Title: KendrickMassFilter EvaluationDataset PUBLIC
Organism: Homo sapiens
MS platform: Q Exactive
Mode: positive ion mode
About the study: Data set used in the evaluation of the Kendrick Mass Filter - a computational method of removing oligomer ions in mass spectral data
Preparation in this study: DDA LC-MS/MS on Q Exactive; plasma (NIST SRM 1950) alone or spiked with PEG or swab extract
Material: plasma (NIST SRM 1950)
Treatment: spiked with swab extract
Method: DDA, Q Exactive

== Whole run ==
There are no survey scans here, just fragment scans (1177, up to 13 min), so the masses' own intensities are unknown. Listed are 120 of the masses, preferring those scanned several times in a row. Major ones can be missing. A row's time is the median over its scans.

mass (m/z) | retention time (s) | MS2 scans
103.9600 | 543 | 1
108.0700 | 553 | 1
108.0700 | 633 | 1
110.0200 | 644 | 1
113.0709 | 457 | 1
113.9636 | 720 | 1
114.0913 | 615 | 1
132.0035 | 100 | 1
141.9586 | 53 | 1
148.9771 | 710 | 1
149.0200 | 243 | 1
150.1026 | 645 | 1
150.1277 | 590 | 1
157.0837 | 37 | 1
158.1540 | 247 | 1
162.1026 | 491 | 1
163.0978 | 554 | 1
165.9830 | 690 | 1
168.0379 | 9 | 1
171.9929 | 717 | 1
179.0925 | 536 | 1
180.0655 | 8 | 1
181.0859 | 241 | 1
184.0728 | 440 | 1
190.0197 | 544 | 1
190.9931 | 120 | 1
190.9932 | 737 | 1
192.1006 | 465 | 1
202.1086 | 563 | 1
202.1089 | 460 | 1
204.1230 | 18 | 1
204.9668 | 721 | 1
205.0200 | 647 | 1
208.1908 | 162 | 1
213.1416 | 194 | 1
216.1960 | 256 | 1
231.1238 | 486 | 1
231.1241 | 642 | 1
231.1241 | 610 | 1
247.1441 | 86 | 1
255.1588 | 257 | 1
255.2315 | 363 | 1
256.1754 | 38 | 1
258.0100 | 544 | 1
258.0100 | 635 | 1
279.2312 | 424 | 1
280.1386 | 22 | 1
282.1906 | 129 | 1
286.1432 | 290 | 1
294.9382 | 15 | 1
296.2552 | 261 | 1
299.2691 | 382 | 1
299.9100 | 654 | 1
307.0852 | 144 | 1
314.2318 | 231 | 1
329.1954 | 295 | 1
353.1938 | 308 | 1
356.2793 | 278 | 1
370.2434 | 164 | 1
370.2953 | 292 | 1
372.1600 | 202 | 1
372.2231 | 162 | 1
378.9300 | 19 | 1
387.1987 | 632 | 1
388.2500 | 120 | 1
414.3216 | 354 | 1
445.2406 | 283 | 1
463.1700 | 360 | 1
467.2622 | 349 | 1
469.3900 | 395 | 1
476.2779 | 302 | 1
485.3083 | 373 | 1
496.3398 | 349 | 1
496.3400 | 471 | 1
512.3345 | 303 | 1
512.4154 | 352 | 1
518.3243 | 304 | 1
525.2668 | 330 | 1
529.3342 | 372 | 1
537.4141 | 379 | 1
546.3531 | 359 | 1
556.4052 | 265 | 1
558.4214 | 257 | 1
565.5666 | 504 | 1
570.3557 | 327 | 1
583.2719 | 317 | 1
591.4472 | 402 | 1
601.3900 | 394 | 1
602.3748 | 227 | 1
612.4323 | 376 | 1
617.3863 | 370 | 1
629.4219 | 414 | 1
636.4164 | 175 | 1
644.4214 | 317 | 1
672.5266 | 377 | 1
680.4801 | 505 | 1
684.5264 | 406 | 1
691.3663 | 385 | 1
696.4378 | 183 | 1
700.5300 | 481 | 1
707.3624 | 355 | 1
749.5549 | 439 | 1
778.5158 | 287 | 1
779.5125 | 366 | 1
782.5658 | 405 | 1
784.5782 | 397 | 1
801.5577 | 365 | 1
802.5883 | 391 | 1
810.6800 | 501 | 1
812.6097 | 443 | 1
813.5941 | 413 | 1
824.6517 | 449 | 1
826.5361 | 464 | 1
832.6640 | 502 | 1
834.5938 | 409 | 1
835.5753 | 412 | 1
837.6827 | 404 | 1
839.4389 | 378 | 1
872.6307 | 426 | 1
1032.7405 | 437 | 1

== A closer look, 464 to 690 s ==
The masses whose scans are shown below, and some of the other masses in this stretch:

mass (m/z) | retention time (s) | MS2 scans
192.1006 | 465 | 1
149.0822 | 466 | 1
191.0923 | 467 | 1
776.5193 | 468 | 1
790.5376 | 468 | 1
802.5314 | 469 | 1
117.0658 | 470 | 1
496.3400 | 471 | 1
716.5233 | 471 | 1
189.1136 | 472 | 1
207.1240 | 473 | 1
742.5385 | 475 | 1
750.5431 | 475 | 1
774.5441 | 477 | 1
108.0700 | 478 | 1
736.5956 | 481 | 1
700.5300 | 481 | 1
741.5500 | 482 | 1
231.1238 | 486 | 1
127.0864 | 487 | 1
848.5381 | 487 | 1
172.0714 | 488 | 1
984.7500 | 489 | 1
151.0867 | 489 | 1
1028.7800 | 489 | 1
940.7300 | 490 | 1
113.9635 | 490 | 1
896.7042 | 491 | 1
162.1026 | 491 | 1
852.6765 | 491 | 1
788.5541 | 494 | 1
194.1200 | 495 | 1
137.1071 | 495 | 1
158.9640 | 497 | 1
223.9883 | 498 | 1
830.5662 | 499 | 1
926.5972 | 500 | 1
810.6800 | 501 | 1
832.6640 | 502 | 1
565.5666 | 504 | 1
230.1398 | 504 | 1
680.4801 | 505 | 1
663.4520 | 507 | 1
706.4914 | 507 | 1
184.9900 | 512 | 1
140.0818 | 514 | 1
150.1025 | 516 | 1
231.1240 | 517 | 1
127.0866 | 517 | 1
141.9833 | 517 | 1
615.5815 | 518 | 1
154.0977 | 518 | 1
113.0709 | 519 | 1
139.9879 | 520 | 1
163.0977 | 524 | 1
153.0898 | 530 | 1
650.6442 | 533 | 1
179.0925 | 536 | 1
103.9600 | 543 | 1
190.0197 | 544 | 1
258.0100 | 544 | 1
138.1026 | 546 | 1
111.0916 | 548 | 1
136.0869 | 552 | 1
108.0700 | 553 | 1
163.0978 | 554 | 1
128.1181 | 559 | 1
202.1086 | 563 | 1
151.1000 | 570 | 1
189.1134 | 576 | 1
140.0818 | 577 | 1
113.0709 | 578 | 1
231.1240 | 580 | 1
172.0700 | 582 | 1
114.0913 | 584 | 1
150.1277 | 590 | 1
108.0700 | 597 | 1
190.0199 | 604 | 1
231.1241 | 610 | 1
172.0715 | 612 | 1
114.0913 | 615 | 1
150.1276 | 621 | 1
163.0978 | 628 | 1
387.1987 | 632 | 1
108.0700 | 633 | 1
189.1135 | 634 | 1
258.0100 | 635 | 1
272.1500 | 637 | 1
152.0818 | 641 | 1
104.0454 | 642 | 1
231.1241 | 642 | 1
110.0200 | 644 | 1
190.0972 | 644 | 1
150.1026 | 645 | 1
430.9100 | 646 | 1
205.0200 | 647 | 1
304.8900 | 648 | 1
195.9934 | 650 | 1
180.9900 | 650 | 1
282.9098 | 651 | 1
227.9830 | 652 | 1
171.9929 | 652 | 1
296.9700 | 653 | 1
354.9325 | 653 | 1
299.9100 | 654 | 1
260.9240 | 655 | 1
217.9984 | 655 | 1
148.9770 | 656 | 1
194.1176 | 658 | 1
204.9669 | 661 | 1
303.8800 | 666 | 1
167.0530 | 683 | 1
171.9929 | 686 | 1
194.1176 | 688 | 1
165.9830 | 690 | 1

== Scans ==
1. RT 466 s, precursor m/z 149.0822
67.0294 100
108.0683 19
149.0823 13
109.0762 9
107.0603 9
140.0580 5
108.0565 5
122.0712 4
Composition C7H9N4+; not identified further.
Annotated peaks: m/z 67.0294 C3H3N2+ loss of C4H6N2; m/z 107.0603 C6H7N2+ loss of CH2N2; m/z 108.0565 C5H6N3+ loss of C2H3N; m/z 108.0683 C6H8N2+•; m/z 109.0762 C6H9N2+ loss of CN2; m/z 122.0712 C6H8N3+ loss of HCN; m/z 149.0823 precursor

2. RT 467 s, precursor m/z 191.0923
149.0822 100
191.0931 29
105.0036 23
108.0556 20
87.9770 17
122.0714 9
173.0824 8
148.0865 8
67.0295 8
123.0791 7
C9H11N4O+; most likely C9H10N4O as [M+H]+. No structure assigned.
Annotated peaks: m/z 67.0295 C3H3N2+; m/z 108.0556 C5H6N3+ loss of C4H5NO; m/z 122.0714 C6H8N3+ loss of C3H3NO; m/z 148.0865 C8H10N3+ loss of HNCO; m/z 149.0822 C7H9N4+ loss of C2H2O; m/z 173.0824 C9H9N4+ loss of H2O; m/z 191.0931 precursor

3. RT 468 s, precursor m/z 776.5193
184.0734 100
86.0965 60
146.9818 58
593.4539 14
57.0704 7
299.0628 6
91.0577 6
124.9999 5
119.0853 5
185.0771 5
Composition C42H76NNaO8P+; not identified further.
Annotated peaks: m/z 57.0704 C4H9+; m/z 86.0965 C5H12N+; m/z 119.0853 C9H11+; m/z 146.9818 C2H5NaO4P+

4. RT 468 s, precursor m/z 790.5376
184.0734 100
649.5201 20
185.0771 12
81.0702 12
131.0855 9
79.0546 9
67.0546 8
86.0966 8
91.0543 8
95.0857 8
Composition C45H77NO8P+; not identified further.
Annotated peaks: m/z 67.0546 C5H7+; m/z 79.0546 C6H7+; m/z 81.0702 C6H9+; m/z 86.0966 C5H12N+; m/z 91.0543 C7H7+; m/z 95.0857 C7H11+; m/z 131.0855 C10H11+; m/z 184.0734 C5H15NO4P+; m/z 649.5201 C43H69O4+

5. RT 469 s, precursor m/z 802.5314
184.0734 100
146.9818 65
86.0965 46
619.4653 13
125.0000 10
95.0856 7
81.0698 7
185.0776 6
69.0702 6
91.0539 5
Composition C44H78NNaO8P+; not identified further.
Annotated peaks: m/z 69.0702 C5H9+; m/z 81.0698 C6H9+; m/z 86.0965 C5H12N+; m/z 91.0539 C7H7+; m/z 95.0856 C7H11+; m/z 146.9818 C2H5NaO4P+

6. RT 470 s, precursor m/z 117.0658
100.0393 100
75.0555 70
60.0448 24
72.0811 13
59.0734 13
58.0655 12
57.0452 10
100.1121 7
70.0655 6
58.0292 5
C4H9N2O2+; most likely C4H8N2O2 as [M+H]+. No structure assigned. Likely class: Carboxylic acids and derivatives.
Annotated peaks: m/z 57.0452 C2H5N2+ loss of C2H4O2; m/z 58.0292 C2H4NO+ loss of C2H5NO; m/z 58.0655 C3H8N+ loss of CHNO2; m/z 60.0448 C2H6NO+ loss of C2H3NO; m/z 75.0555 C2H7N2O+ loss of C2H2O; m/z 100.0393 C4H6NO2+ loss of NH3
Possible structures for C4H8N2O2 [M+H]+ (probability): N-acetyl-2-aminoacetamide, CC(=O)NC(=O)CN, p=13%; other, p=87%

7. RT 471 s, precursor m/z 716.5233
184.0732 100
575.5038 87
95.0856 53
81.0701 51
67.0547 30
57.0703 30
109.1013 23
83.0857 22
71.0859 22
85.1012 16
Composition C39H75NO8P+; not identified further.
Annotated peaks: m/z 57.0703 C4H9+; m/z 67.0547 C5H7+; m/z 71.0859 C5H11+; m/z 81.0701 C6H9+; m/z 83.0857 C6H11+; m/z 85.1012 C6H13+; m/z 95.0856 C7H11+; m/z 109.1013 C8H13+; m/z 184.0732 C5H15NO4P+; m/z 575.5038 C37H67O4+

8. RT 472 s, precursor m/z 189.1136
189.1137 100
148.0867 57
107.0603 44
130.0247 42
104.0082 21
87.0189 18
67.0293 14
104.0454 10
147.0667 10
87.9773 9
Composition C10H13N4+; not identified further.
Annotated peaks: m/z 67.0293 C3H3N2+; m/z 107.0603 C6H7N2+ loss of C4H6N2; m/z 147.0667 C7H7N4+ loss of C3H6; m/z 148.0867 C8H10N3+ loss of C2H3N; m/z 189.1137 precursor

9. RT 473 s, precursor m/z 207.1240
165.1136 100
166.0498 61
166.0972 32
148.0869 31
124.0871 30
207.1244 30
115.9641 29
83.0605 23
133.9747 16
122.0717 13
Composition C10H15N4O+; not identified further.
Annotated peaks: m/z 83.0605 C4H7N2+; m/z 122.0717 C6H8N3+ loss of C4H7NO; m/z 124.0871 C6H10N3+ loss of C4H5NO; m/z 148.0869 C8H10N3+ loss of C2H5NO; m/z 165.1136 C8H13N4+ loss of C2H2O; m/z 166.0972 C8H12N3O+ loss of C2H3N; m/z 207.1244 precursor

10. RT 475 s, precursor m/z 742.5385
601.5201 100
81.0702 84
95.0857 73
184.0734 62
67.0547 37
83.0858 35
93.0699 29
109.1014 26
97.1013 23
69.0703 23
Composition C41H77NO8P+; not identified further. Likely class: Glycerophospholipids.
Annotated peaks: m/z 67.0547 C5H7+; m/z 69.0703 C5H9+; m/z 81.0702 C6H9+; m/z 83.0858 C6H11+; m/z 93.0699 C7H9+; m/z 95.0857 C7H11+; m/z 97.1013 C7H13+; m/z 109.1014 C8H13+; m/z 184.0734 C5H15NO4P+; m/z 601.5201 C39H69O4+

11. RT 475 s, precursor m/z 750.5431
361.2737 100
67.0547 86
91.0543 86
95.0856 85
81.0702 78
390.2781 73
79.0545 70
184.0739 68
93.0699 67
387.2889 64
Composition C43H77NO7P+; not identified further. Likely class: Glycerophospholipids.
Annotated peaks: m/z 67.0547 C5H7+; m/z 79.0545 C6H7+; m/z 81.0702 C6H9+; m/z 91.0543 C7H7+; m/z 93.0699 C7H9+; m/z 95.0856 C7H11+; m/z 184.0739 C5H15NO4P+; m/z 361.2737 C23H37O3+; m/z 387.2889 C25H39O3+

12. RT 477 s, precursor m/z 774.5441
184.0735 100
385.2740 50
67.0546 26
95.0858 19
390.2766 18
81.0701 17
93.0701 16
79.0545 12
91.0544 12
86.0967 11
Composition C45H77NO7P+; not identified further.
Annotated peaks: m/z 67.0546 C5H7+; m/z 79.0545 C6H7+; m/z 81.0701 C6H9+; m/z 86.0967 C5H12N+; m/z 91.0544 C7H7+; m/z 93.0701 C7H9+; m/z 95.0858 C7H11+; m/z 184.0735 C5H15NO4P+; m/z 385.2740 C25H37O3+; m/z 390.2766 C20H41NO4P+

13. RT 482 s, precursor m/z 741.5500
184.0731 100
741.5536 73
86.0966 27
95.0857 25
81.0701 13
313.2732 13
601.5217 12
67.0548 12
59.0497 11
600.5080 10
By mass alone: 95.0857 C7H11+, 86.0966 C5H12N+, 81.0701 C6H9+, 67.0548 C5H7+, 59.0497 C3H7O+.

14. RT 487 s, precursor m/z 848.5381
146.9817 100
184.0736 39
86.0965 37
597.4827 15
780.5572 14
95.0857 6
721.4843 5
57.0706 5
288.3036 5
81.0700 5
By mass alone: 95.0857 C7H11+, 86.0965 C5H12N+.

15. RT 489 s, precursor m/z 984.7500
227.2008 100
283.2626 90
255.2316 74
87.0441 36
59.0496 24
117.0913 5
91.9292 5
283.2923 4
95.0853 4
[M+NH4]+ of C52H102O15; a weak lead is CCCCCCCCCCCCCCCC(=O)OCCOCCOCCOCCOCCOCCOCCOCCOCCOCCOCCOCCOC(=O)CCCCCCCCCCC or something close to it.
Annotated peaks: m/z 59.0496 C3H7O+; m/z 87.0441 C4H7O2+; m/z 95.0853 C7H11+; m/z 117.0913 C6H13O2+; m/z 227.2008 C14H27O2+; m/z 255.2316 C16H31O2+; m/z 283.2626 C18H35O2+

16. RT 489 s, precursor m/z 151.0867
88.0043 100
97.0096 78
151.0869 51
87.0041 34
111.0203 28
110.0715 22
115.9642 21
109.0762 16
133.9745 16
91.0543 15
Ion formula probably C8H11N2O+.

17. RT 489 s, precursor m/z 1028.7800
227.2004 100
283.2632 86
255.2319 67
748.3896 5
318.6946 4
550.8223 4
Ion formula probably C54H110NO16+.
Annotated peaks: m/z 227.2004 C14H27O2+; m/z 255.2319 C16H31O2+; m/z 283.2632 C18H35O2+
Possible structures for C54H106O16 [M+NH4]+ (probability): CCCCCCCCCCCCCCCC(=O)OCCOCCOCCOCCOCCOCCOCCOCCOCCOCCOCCOCCOCCOC(=O)CCCCCCCCCCC (in silico), p=21%; other, p=79%

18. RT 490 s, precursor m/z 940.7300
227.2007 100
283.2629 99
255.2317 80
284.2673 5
[M+NH4]+ of C50H98O14; a weak lead is CCCCCCCCCCCCCCCC(=O)OCCOCCOCCOCCOCCOCCOCCOCCOCCOCCOCCOC(=O)CCCCCCCCCCC or something close to it.
Annotated peaks: m/z 227.2007 C14H27O2+; m/z 255.2317 C16H31O2+; m/z 283.2629 C18H35O2+

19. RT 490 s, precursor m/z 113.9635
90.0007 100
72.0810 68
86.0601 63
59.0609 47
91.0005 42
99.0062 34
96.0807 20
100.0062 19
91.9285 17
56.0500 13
No confident match or formula.

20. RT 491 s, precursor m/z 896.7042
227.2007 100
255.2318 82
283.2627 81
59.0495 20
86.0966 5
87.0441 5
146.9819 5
[M+NH4]+ of C48H94O13; a weak lead is CCCCCCCCCCCCCCCC(=O)OCCOCCOCCOCCOCCOCCOCCOCCOCCOCCOC(=O)CCCCCCCCCCC or something close to it.
Annotated peaks: m/z 59.0495 C3H7O+; m/z 87.0441 C4H7O2+; m/z 227.2007 C14H27O2+; m/z 255.2318 C16H31O2+; m/z 283.2627 C18H35O2+

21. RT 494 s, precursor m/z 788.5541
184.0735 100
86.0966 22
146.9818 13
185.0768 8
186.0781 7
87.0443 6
Ion formula probably C44H80NNaO7P+.
Annotated peaks: m/z 86.0966 C5H12N+; m/z 87.0443 C4H7O2+; m/z 146.9818 C2H5NaO4P+

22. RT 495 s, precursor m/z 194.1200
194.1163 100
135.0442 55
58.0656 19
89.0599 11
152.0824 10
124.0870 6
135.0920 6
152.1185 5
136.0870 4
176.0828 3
C11H16NO2+; most likely C11H15NO2 as [M+H]+. No structure assigned.
Annotated peaks: m/z 58.0656 C3H8N+; m/z 135.0442 C8H7O2+ loss of C3H9N; m/z 152.0824 C9H12O2+•; m/z 194.1163 precursor

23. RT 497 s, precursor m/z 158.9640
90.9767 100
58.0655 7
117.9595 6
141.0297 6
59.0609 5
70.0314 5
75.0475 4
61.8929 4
Reads as salt cluster ion. A better scan would help confirm this.

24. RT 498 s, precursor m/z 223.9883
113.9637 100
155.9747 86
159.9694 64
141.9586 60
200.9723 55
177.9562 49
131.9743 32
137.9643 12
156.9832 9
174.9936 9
Reads as inorganic or metal-containing ion.

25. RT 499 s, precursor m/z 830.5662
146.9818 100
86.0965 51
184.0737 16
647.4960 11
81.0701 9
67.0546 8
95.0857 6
C46H82NNaO8P+; most likely C46H82NO8P as [M+Na]+. No structure assigned. Likely class: Glycerophospholipids.
Annotated peaks: m/z 67.0546 C5H7+; m/z 81.0701 C6H9+; m/z 86.0965 C5H12N+; m/z 95.0857 C7H11+; m/z 146.9818 C2H5NaO4P+

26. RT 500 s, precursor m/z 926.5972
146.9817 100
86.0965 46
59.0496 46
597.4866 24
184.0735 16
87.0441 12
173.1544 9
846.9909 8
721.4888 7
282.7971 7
By mass alone: 87.0441 C4H7O2+, 86.0965 C5H12N+, 59.0496 C3H7O+.

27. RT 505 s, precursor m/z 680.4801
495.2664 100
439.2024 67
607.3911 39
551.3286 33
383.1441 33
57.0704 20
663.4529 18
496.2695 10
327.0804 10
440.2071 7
[M+NH4]+ of C42H63O4P, probably Tris(2,4-di-tert-butylphenyl)phosphate, CC(C)(C)c1ccc(OP(=O)(Oc2ccc(C(C)(C)C)cc2C(C)(C)C)Oc2ccc(C(C)(C)C)cc2C(C)(C)C)c(C(C)(C)C)c1. Likely class: Organic phosphoric acids and derivatives.
Annotated peaks: m/z 57.0704 C4H9+ from *C(C)(C)C; m/z 439.2024 C26H32O4P+; m/z 495.2664 C30H40O4P+; m/z 551.3286 C34H48O4P+; m/z 607.3911 C38H56O4P+ loss of C4H11N; m/z 663.4529 C42H64O4P+ loss of NH3
Possible structures for C42H63O4P [M+NH4]+ (probability): Tris(2,4-di-tert-butylphenyl)phosphate, CC(C)(C)c1ccc(OP(=O)(Oc2ccc(C(C)(C)C)cc2C(C)(C)C)Oc2ccc(C(C)(C)C)cc2C(C)(C)C)c(C(C)(C)C)c1, p=85%; other, p=15%

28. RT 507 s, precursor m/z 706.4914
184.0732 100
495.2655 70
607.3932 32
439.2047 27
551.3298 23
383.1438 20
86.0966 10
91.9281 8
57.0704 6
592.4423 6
Candidate ion formulas, none certain: C37H74NO7P2+ 0.14. By mass alone: 86.0966 C5H12N+, 57.0704 C4H9+.

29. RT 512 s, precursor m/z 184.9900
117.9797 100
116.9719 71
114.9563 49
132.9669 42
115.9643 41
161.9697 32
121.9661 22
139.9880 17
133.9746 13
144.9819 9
Reads as inorganic or metal-containing ion.

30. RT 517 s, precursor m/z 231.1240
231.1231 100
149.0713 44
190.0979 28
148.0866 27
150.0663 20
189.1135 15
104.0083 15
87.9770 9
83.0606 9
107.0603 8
Ion formula probably C12H15N4O+.
Annotated peaks: m/z 83.0606 C4H7N2+; m/z 107.0603 C6H7N2+; m/z 148.0866 C8H10N3+ loss of C4H5NO; m/z 149.0713 C8H9N2O+ loss of C4H6N2; m/z 150.0663 C7H8N3O+ loss of C5H7N; m/z 189.1135 C10H13N4+ loss of C2H2O; m/z 190.0979 C10H12N3O+ loss of C2H3N; m/z 231.1231 precursor

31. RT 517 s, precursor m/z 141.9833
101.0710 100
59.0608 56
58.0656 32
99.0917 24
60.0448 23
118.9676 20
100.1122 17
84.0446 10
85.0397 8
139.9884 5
Unassigned.

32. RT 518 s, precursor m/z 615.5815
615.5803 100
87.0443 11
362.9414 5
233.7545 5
[M+Na]+ of C38H76N2O2; a weak lead is CCCCCCCCCCCCCCCCCC(=O)NCCNC(=O)CCCCCCCCCCCCCCCCC or something close to it. Another ion of the same compound would help confirm this.
Annotated peaks: m/z 87.0443 C4H7O2+; m/z 615.5803 precursor

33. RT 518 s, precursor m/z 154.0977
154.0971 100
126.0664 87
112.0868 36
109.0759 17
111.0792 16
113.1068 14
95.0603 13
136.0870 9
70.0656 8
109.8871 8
C7H12N3O+; most likely C7H11N3O as [M+H]+. No structure assigned.
Annotated peaks: m/z 70.0656 C4H8N+ loss of C3H4N2O; m/z 95.0603 C5H7N2+ loss of C2H5NO; m/z 109.0759 C6H9N2+ loss of CH3NO; m/z 112.0868 C5H10N3+ loss of C2H2O; m/z 126.0664 C5H8N3O+ loss of C2H4; m/z 136.0870 C7H10N3+ loss of H2O; m/z 154.0971 precursor
Possible structures for C7H11N3O [M+H]+ (probability): N-Acetylhistamine, CC(=O)NCCc1c[nH]cn1, p=22%; other, p=78%

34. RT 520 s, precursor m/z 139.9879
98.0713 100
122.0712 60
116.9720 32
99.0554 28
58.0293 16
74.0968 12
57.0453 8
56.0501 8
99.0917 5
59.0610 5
Not annotated.

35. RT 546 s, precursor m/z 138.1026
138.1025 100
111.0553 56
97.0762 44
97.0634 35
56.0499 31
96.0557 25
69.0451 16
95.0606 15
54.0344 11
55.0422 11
Composition C7H12N3+; not identified further.
Annotated peaks: m/z 54.0344 C3H4N+ loss of C4H8N2; m/z 56.0499 C3H6N+ loss of C4H6N2; m/z 69.0451 C3H5N2+ loss of C4H7N; m/z 95.0606 C5H7N2+ loss of C2H5N; m/z 96.0557 C4H6N3+ loss of C3H6; m/z 97.0762 C5H9N2+ loss of C2H3N; m/z 138.1025 precursor

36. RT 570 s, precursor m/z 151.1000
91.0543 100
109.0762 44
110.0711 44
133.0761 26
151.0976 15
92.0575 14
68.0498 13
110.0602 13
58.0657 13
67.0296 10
By mass alone: 110.0602 C6H8NO+, 109.0762 C6H9N2+, 91.0543 C7H7+, 68.0498 C4H6N+, 67.0296 C3H3N2+, 58.0657 C3H8N+.

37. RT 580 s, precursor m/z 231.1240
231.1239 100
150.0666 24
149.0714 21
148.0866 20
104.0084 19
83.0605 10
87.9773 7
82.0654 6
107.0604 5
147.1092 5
Ion formula probably C12H15N4O+.
Annotated peaks: m/z 82.0654 C5H8N+; m/z 83.0605 C4H7N2+; m/z 107.0604 C6H7N2+; m/z 148.0866 C8H10N3+ loss of C4H5NO; m/z 149.0714 C8H9N2O+ loss of C4H6N2; m/z 150.0666 C7H8N3O+ loss of C5H7N; m/z 231.1239 precursor

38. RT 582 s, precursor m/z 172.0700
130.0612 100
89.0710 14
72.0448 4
C6H10N3O3+; most likely C6H9N3O3 as [M+H]+. No structure assigned.
Annotated peaks: m/z 72.0448 C3H6NO+; m/z 89.0710 C3H9N2O+ loss of C3HNO2; m/z 130.0612 C4H8N3O2+ loss of C2H2O

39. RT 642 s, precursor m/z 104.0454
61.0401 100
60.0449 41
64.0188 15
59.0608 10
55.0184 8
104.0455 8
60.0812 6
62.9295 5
Composition C2H6N3O2+; not identified further.

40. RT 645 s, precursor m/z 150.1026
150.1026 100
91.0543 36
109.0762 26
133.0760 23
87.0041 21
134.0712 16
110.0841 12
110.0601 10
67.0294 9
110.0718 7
Composition C8H12N3+; not identified further.
Annotated peaks: m/z 67.0294 C3H3N2+ loss of C5H9N; m/z 91.0543 C7H7+ loss of CH5N3; m/z 109.0762 C6H9N2+ loss of C2H3N; m/z 110.0718 C5H8N3+ loss of C3H4; m/z 133.0760 C8H9N2+ loss of NH3; m/z 134.0712 C7H8N3+ loss of CH4; m/z 150.1026 precursor

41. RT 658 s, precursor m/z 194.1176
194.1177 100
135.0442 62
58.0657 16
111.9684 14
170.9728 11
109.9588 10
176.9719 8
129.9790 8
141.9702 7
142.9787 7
Composition C11H16NO2+; not identified further.
Annotated peaks: m/z 58.0657 C3H8N+; m/z 135.0442 C8H7O2+ loss of C3H9N; m/z 194.1177 precursor
Possible structures (probability): 4-[2-(methylamino)propyl]benzoic acid, CNC(C)Cc1ccc(C(=O)O)cc1 as [M+H]+, p=6%; 3,4-Methylenedioxy-N-methylamphetamine (MDMA), CNC(C)Cc1ccc2c(c1)OCO2 as [M+H]+, p=6%; (4-carboxyphenyl)methyl-trimethylazanium, C[N+](C)(C)Cc1ccc(C(=O)O)cc1 as [M]+, p=5%; other, p=83%

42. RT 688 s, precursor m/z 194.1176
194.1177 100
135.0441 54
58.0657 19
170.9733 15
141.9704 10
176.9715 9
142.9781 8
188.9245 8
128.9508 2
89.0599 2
Composition C11H16NO2+; not identified further.
Annotated peaks: m/z 58.0657 C3H8N+; m/z 135.0441 C8H7O2+ loss of C3H9N; m/z 194.1177 precursor
Possible structures (probability): 4-[2-(methylamino)propyl]benzoic acid, CNC(C)Cc1ccc(C(=O)O)cc1 as [M+H]+, p=6%; 3,4-Methylenedioxy-N-methylamphetamine (MDMA), CNC(C)Cc1ccc2c(c1)OCO2 as [M+H]+, p=6%; (4-carboxyphenyl)methyl-trimethylazanium, C[N+](C)(C)Cc1ccc(C(=O)O)cc1 as [M]+, p=5%; other, p=83%

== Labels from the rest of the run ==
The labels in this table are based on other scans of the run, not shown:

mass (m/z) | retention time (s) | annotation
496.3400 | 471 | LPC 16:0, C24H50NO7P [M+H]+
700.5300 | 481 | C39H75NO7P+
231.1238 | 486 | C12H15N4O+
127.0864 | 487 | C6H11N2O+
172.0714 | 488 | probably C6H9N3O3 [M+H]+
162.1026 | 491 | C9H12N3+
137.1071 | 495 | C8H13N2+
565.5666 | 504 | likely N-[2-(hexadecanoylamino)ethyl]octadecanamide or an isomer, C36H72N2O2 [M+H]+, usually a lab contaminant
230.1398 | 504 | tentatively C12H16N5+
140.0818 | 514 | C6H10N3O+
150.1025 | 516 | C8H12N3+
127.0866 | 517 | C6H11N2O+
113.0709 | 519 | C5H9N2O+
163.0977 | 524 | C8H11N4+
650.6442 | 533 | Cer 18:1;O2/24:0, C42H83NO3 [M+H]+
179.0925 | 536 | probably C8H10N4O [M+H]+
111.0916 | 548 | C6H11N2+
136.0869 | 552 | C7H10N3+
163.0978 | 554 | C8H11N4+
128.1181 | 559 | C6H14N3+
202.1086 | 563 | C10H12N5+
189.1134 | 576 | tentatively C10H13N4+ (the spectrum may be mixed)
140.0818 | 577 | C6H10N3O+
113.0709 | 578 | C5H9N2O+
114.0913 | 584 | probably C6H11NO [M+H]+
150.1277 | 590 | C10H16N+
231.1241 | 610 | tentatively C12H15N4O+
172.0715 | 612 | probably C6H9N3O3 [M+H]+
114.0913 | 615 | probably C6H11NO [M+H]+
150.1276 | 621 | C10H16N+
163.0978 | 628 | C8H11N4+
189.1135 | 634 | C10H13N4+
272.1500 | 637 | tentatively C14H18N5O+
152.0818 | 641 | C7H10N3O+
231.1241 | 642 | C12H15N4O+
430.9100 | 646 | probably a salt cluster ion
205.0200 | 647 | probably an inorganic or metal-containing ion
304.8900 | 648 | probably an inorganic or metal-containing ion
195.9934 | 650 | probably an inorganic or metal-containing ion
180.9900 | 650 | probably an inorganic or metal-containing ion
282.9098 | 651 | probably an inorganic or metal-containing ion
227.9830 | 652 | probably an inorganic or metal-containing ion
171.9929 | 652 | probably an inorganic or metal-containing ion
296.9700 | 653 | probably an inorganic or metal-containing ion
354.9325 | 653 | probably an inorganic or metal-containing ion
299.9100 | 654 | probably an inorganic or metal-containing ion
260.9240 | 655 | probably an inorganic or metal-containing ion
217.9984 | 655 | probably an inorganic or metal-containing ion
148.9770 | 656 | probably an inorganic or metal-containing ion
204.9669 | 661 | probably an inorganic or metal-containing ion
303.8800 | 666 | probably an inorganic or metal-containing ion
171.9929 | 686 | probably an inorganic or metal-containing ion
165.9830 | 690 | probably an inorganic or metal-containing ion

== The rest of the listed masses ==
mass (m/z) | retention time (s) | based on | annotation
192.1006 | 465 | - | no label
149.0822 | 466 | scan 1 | C7H9N4+
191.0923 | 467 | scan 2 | probably C9H10N4O [M+H]+
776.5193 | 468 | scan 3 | C42H76NNaO8P+
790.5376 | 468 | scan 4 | C45H77NO8P+
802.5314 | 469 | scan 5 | C44H78NNaO8P+
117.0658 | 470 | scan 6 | probably C4H8N2O2 [M+H]+
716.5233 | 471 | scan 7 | C39H75NO8P+
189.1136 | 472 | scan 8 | C10H13N4+
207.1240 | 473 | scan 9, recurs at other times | C10H15N4O+ (perhaps background, or a peak's tail)
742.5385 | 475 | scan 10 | C41H77NO8P+
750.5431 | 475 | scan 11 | C43H77NO7P+
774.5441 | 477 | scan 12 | C45H77NO7P+
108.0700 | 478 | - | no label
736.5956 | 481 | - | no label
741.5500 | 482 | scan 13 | no label
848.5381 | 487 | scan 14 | no label
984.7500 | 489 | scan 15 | tentatively CCCCCCCCCCCCCCCC(=O)OCCOCCOCCOCCOCCOCCOCCOCCOCCOCCOCCOCCOC(=O)CCCCCCCCCCC or an isomer, C52H102O15 [M+NH4]+, usually a lab contaminant
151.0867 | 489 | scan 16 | tentatively C8H11N2O+
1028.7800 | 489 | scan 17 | tentatively C54H110NO16+
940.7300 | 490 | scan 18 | tentatively CCCCCCCCCCCCCCCC(=O)OCCOCCOCCOCCOCCOCCOCCOCCOCCOCCOCCOC(=O)CCCCCCCCCCC or an isomer, C50H98O14 [M+NH4]+, usually a lab contaminant
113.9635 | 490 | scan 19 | no label
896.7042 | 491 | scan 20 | tentatively CCCCCCCCCCCCCCCC(=O)OCCOCCOCCOCCOCCOCCOCCOCCOCCOCCOC(=O)CCCCCCCCCCC or an isomer, C48H94O13 [M+NH4]+, usually a lab contaminant
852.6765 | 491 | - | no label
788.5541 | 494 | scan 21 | tentatively C44H80NNaO7P+
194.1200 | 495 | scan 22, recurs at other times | probably C11H15NO2 [M+H]+ (perhaps background, or a peak's tail)
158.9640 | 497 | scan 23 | probably a salt cluster ion
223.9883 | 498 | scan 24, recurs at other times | probably an inorganic or metal-containing ion (perhaps background, or a peak's tail)
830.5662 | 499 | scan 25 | probably C46H82NO8P [M+Na]+
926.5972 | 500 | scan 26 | no label
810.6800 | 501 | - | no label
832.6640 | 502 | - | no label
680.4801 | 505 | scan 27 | likely Tris(2,4-di-tert-butylphenyl)phosphate, C42H63O4P [M+NH4]+, usually a lab contaminant
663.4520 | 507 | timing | probably [M+H]+ of the molecule that gives 680.4801 (likely Tris(2,4-di-tert-butylphenyl)phosphate), usually a lab contaminant
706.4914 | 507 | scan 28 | no label
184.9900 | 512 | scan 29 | probably an inorganic or metal-containing ion
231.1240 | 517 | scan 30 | tentatively C12H15N4O+
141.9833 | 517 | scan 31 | no label
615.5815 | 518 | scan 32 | tentatively CCCCCCCCCCCCCCCCCC(=O)NCCNC(=O)CCCCCCCCCCCCCCCCC or an isomer, C38H76N2O2 [M+Na]+, usually a lab contaminant
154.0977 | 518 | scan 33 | probably C7H11N3O [M+H]+
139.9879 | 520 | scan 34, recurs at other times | no label (perhaps background, or a peak's tail)
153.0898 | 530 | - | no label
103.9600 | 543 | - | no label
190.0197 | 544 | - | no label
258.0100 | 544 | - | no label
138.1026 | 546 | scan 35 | C7H12N3+
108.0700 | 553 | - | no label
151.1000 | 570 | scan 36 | no label
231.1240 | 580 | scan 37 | tentatively C12H15N4O+
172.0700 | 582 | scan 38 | probably C6H9N3O3 [M+H]+
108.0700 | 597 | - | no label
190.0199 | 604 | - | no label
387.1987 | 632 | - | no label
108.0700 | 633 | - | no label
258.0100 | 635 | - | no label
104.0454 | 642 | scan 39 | C2H6N3O2+
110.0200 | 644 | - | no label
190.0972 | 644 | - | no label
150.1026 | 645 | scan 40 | C8H12N3+
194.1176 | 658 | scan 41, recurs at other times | C11H16NO2+ (perhaps background, or a peak's tail)
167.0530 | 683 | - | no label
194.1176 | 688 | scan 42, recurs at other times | C11H16NO2+ (perhaps background, or a peak's tail)

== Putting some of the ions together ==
- At 505 s, 2 masses probably come from one molecule, likely Tris(2,4-di-tert-butylphenyl)phosphate (C42H63O4P), usually a lab contaminant: 680.4801 [M+NH4]+ and 663.4520 [M+H]+.